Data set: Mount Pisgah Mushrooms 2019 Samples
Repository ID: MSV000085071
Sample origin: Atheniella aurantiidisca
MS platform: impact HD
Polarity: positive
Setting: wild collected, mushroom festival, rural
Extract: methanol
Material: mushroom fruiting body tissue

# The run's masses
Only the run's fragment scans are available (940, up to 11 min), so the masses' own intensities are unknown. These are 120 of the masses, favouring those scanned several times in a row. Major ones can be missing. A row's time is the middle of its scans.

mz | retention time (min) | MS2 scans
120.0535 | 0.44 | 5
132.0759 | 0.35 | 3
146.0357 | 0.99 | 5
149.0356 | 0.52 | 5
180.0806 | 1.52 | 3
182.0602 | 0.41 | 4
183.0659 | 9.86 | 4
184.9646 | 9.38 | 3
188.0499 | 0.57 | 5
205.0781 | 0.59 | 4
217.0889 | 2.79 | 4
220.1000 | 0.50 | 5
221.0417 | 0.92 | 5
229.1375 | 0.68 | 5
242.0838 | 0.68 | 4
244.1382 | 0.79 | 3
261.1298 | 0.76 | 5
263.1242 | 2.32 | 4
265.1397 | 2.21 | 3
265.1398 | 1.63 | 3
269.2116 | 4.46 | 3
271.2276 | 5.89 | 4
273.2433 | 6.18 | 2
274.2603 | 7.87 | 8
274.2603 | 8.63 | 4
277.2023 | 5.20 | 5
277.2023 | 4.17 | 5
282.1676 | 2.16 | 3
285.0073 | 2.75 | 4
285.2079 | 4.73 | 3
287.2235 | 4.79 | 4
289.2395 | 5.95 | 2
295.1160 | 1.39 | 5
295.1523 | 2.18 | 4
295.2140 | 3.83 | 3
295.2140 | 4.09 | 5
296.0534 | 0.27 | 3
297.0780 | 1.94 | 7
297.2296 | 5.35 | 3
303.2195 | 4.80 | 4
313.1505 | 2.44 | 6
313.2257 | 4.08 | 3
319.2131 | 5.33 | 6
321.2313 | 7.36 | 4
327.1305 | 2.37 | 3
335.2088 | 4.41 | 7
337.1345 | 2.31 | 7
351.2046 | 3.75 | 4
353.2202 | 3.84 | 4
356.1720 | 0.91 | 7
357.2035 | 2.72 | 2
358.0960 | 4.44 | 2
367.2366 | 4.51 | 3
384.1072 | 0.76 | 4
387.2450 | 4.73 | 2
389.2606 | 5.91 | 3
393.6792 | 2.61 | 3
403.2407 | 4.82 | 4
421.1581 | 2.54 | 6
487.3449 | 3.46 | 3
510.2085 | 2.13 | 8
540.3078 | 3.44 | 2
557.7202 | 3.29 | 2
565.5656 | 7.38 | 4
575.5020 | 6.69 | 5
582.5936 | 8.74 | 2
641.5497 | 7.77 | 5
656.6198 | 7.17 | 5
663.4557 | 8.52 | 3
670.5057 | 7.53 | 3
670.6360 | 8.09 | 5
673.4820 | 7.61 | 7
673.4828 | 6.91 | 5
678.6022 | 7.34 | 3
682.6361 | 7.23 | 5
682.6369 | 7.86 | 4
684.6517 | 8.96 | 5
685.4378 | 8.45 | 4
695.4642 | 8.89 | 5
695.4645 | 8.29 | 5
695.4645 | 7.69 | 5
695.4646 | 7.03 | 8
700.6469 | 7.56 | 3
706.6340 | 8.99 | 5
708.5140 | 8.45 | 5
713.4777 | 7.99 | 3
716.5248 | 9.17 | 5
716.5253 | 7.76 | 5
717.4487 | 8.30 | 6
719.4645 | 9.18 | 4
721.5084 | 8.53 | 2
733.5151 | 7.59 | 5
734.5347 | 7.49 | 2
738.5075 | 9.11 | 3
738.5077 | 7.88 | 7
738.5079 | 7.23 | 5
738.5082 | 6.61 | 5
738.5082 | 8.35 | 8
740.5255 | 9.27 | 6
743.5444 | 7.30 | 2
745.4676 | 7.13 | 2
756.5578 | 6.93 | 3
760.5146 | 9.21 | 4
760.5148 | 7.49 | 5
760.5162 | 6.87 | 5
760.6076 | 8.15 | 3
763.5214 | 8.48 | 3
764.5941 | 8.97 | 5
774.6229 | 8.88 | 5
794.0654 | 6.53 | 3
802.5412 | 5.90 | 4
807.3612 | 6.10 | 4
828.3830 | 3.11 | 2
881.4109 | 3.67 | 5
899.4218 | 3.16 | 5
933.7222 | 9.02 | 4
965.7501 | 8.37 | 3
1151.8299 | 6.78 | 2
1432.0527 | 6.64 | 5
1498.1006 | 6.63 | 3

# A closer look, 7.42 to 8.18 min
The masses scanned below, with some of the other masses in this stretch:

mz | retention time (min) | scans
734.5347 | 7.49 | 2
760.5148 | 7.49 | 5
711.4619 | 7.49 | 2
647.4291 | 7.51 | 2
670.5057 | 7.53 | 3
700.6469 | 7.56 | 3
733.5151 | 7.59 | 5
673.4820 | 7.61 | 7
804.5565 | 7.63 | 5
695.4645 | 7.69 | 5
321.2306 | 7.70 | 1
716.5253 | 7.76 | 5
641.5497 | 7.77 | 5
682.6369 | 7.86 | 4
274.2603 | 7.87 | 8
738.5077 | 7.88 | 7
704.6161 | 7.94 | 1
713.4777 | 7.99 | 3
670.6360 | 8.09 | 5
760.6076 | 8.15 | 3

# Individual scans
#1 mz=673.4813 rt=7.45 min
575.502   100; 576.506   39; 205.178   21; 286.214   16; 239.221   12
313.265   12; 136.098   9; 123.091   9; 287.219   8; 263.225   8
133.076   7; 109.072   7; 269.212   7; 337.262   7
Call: Ion C37H70O8P+, likely [M+H]+ of C37H69O8P; structure open. Likely class: Glycerophospholipids.
Annotated peaks: 575.502 = C37H67O4+ (H3PO4 lost); 269.212 = C16H29O3+

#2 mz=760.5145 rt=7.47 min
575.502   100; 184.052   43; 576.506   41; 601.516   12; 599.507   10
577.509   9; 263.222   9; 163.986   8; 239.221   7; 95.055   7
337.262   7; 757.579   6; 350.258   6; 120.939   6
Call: Fragments are those of a phosphatidylserine. Mass fits PS 34:2, C40H74NO10P, as [M+H]+.
Annotated peaks: 601.516 = C39H69O4+; 575.502 = C37H67O4+; 263.222 = C14H31O4+

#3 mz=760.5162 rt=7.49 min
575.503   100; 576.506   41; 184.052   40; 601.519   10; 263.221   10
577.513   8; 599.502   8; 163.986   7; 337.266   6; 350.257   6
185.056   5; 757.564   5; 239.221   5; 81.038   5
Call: phosphatidylserine; PS 34:2; C40H74NO10P; [M+H]+.
Annotated peaks: 601.519 = C39H69O4+; 599.502 = C39H67O4+; 575.503 = C37H67O4+; 263.221 = C14H31O4+

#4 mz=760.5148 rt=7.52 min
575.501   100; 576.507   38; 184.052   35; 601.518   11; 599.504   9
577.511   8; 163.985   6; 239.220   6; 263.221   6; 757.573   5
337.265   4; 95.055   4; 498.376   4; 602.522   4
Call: Fragments are those of a phosphatidylserine. Mass fits PS 34:2, C40H74NO10P, as [M+H]+.
Annotated peaks: 601.518 = C39H69O4+; 599.504 = C39H67O4+; 575.501 = C37H67O4+; 263.221 = C14H31O4+

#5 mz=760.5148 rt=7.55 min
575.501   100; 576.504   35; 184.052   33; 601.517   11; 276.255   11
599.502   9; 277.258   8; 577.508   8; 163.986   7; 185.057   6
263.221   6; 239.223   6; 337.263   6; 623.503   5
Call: [M+H]+ of PS 34:2, C40H74NO10P (rule-based lipid annotation).
Annotated peaks: 623.503 = C34H72O7P+; 601.517 = C39H69O4+; 599.502 = C39H67O4+; 575.501 = C37H67O4+; 263.221 = C14H31O4+

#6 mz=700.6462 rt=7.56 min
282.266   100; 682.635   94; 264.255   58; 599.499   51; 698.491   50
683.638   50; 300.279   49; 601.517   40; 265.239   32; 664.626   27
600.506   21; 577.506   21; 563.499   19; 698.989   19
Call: Mass differences fit H2O to 682.635, 2 H2O to 664.626.

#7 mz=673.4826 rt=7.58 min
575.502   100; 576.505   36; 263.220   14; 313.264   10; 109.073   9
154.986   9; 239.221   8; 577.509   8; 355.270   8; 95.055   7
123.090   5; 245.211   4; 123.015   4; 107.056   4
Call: Ion C37H70O8P+, likely [M+H]+ of C37H69O8P; structure open. Likely class: Glycerophospholipids.
Annotated peaks: 575.502 = C37H67O4+ (H3PO4 lost); 245.211 = C14H29O3+

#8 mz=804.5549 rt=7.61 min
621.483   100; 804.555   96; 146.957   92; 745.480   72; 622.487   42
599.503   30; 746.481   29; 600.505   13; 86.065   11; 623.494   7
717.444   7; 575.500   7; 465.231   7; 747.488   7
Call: Tentatively the lipid PC 36:4 (C44H80NO8P, [M+Na]+). This scan alone may not settle the call.
Annotated peaks: 804.555 = C44H80NNaO8P+ precursor; 745.480 = C41H71NaO8P+ (C3H9N lost); 717.444 = C39H67NaO8P+ (C5H13N lost)

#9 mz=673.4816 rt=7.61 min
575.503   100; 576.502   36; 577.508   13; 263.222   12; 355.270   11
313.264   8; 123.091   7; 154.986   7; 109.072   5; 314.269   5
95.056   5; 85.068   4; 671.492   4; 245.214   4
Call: Ion C37H70O8P+, likely [M+H]+ of C37H69O8P; structure open. Likely class: Glycerophospholipids.
Annotated peaks: 575.503 = C37H67O4+ (H3PO4 lost); 263.222 = C14H31O4+

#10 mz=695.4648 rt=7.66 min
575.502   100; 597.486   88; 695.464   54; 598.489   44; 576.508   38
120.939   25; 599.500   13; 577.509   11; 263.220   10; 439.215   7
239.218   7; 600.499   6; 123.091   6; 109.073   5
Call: This mass peaks at the same time as that of scan 1, and together they fit one molecule, C37H69O8P, as [M+H]+ there and [M+Na]+ here. Lipid PA 34:2 (C37H69O8P, [M+Na]+); chains and positions are not fixed.
Annotated peaks: 695.464 = C37H69NaO8P+ precursor; 599.500 = C37H68NaO4+ (HO4P lost); 597.486 = C37H66NaO4+ (H3PO4 lost); 575.502 = C35H68NaO4+

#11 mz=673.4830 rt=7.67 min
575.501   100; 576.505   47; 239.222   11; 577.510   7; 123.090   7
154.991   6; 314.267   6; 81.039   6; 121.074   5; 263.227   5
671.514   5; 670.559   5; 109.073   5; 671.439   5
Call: Comes out with scan 10, and together they fit one molecule, C37H69O8P, as [M+Na]+ there and [M+H]+ here. The ion is then C37H70O8P+.
Annotated peaks: 575.501 = C37H67O4+ (H3PO4 lost)

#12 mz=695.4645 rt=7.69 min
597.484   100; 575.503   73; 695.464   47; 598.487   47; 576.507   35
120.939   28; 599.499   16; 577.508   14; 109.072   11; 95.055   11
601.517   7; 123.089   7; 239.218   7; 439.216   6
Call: This mass peaks at the same time as that of scan 1, and together they fit one molecule, C37H69O8P, as [M+H]+ there and [M+Na]+ here. Lipid PA 34:2 (C37H69O8P, [M+Na]+); chains and positions are not fixed.
Annotated peaks: 599.499 = C37H68NaO4+ (HO4P lost); 597.484 = C37H66NaO4+ (H3PO4 lost); 575.503 = C35H68NaO4+

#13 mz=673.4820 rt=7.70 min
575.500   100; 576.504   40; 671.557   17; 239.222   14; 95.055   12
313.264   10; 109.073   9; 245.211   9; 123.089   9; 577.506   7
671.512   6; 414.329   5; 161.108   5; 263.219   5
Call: Appears at about the same time as scan 10, and the two masses fit one molecule, C37H69O8P, as [M+Na]+ there and [M+H]+ here. That would make the ion C37H70O8P+.
Annotated peaks: 575.500 = C37H67O4+ (H3PO4 lost); 245.211 = C14H29O3+

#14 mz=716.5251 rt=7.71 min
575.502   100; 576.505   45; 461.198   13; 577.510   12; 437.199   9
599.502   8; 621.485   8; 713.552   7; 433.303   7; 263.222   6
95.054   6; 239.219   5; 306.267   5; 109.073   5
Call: Lipid: PE 34:2 (C39H74NO8P, [M+H]+).
Annotated peaks: 621.485 = C34H70O7P+ (C5H5NO lost); 575.502 = C37H67O4+; 263.222 = C14H31O4+

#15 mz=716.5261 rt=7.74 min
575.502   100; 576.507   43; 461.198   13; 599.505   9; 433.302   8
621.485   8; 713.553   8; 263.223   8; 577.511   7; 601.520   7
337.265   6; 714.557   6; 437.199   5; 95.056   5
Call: Fragments are those of a phosphatidylethanolamine. Mass fits PE 34:2, C39H74NO8P, as [M+H]+.
Annotated peaks: 621.485 = C34H70O7P+ (C5H5NO lost); 575.502 = C37H67O4+; 263.223 = C14H31O4+

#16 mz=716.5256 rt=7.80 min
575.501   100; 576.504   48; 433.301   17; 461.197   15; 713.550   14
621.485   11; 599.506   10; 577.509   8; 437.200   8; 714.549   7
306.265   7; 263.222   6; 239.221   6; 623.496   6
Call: PE 34:2, C39H74NO8P, [M+H]+; phosphatidylethanolamine by its class-specific fragments.
Annotated peaks: 621.485 = C34H70O7P+ (C5H5NO lost); 575.501 = C37H67O4+; 306.265 = C16H36NO4+; 263.222 = C14H31O4+

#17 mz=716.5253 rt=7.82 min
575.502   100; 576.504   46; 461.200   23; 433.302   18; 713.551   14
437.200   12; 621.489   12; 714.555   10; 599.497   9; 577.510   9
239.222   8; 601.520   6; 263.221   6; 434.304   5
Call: Fragments are those of a phosphatidylethanolamine. Mass fits PE 34:2, C39H74NO8P, as [M+H]+.
Annotated peaks: 575.502 = C37H67O4+; 263.221 = C14H31O4+

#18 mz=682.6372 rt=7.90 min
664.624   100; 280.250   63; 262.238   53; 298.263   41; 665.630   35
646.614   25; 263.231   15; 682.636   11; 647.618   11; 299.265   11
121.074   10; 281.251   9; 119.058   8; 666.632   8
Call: Lipid Cer 42:1;O4 (C42H83NO5, [M+H]+); chains and positions are not fixed.
Annotated peaks: 682.636 = C42H84NO5+ precursor; 664.624 = C42H82NO4+ (H2O lost); 646.614 = C42H80NO3+ (2 H2O lost); 262.238 = C14H32NO3+

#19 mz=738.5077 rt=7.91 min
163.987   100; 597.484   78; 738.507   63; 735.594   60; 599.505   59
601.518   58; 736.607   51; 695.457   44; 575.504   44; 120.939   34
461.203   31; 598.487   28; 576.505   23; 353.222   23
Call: Lipid: PE 36:5 (C41H72NO8P, [M+H]+).
Annotated peaks: 738.507 = C41H73NO8P+ precursor; 601.518 = C39H69O4+; 599.505 = C39H67O4+; 575.504 = C37H67O4+; 353.222 = C19H31NO5+•

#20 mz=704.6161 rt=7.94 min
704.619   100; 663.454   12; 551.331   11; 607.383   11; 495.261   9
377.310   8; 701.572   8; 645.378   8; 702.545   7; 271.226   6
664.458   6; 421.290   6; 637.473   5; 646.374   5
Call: Comes out with scan 18, and the two masses fit one molecule, C42H83NO5, as [M+H]+ there and [M+Na]+ here. So this ion is probably C42H83NNaO5+.

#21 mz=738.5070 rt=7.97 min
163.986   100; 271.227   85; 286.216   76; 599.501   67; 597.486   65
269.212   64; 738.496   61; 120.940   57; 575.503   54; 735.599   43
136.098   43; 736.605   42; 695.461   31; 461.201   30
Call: Likely the lipid PE 36:5 (C41H72NO8P, [M+H]+).
Annotated peaks: 695.461 = C39H68O8P+ (C2H5N lost); 599.501 = C39H67O4+; 575.503 = C37H67O4+; 286.216 = C19H28NO+; 271.227 = C16H31O3+; 269.212 = C16H29O3+

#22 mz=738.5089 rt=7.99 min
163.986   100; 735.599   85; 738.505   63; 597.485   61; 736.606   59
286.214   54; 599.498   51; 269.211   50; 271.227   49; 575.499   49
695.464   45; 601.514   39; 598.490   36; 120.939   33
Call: Tentative composition C41H73NO8P+.

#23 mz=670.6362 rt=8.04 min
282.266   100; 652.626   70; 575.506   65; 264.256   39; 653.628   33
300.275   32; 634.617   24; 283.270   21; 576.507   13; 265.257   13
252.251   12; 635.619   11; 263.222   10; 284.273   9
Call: Tentative composition C41H84NO5+. Some main peaks are unassigned, so the spectrum may be mixed.

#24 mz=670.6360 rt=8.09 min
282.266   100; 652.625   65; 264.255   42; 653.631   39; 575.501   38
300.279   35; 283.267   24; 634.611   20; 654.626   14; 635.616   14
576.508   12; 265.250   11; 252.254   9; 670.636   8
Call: Tentative composition C41H84NO5+. Some main peaks are unassigned, so the spectrum may be mixed.

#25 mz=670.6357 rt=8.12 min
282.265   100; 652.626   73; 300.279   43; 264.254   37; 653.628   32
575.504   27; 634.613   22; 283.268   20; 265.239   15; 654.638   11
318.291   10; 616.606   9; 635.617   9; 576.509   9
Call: Tentative composition C41H84NO5+.

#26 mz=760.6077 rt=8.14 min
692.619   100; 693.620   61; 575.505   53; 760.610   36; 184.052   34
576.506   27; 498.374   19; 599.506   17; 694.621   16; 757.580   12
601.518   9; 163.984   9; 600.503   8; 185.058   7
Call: Tentative composition C46H82NO7+. This scan alone may not settle the call.
Annotated peaks: 760.610 = C46H82NO7+ precursor; 601.518 = C39H69O4+; 599.506 = C39H67O4+; 575.505 = C37H67O4+; 184.052 = C12H8O2+•

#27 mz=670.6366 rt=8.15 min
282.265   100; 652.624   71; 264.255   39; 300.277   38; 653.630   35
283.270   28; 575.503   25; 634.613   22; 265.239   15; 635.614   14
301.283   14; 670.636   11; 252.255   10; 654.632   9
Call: Tentative composition C41H84NO5+. Some main peaks are unassigned, so the spectrum may be mixed.

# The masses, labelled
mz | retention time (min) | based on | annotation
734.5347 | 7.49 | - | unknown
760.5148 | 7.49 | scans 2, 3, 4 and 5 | PS 34:2, C40H74NO10P [M+H]+
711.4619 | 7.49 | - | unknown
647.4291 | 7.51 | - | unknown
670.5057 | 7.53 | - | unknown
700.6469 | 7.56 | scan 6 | unknown
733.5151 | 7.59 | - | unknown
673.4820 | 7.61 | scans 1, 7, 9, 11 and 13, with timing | probably [M+H]+ of the molecule that gives 695.4645 (PA 34:2)
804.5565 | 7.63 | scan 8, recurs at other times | tentatively PC 36:4, C44H80NO8P [M+Na]+ (perhaps background, or a peak's tail)
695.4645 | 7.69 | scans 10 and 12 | PA 34:2, C37H69O8P [M+Na]+
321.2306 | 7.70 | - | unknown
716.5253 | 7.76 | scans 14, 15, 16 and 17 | PE 34:2, C39H74NO8P [M+H]+
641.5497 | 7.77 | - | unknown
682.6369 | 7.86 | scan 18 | Cer 42:1;O4, C42H83NO5 [M+H]+
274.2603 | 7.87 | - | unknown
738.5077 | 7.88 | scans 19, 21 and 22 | PE 36:5, C41H72NO8P [M+H]+
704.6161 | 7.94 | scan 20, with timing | probably [M+Na]+ of the molecule that gives 682.6369 (Cer 42:1;O4)
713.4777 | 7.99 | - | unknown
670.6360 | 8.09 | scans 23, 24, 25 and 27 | tentatively C41H84NO5+ (the spectrum may be mixed)
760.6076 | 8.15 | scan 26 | tentatively C46H82NO7+

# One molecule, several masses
- At 7.69 min, 2 masses probably come from one molecule, PA 34:2 (C37H69O8P): 695.4645 [M+Na]+ and 673.4820 [M+H]+.
- At 7.86 min, 2 masses probably come from one molecule, Cer 42:1;O4 (C42H83NO5): 682.6369 [M+H]+ and 704.6161 [M+Na]+.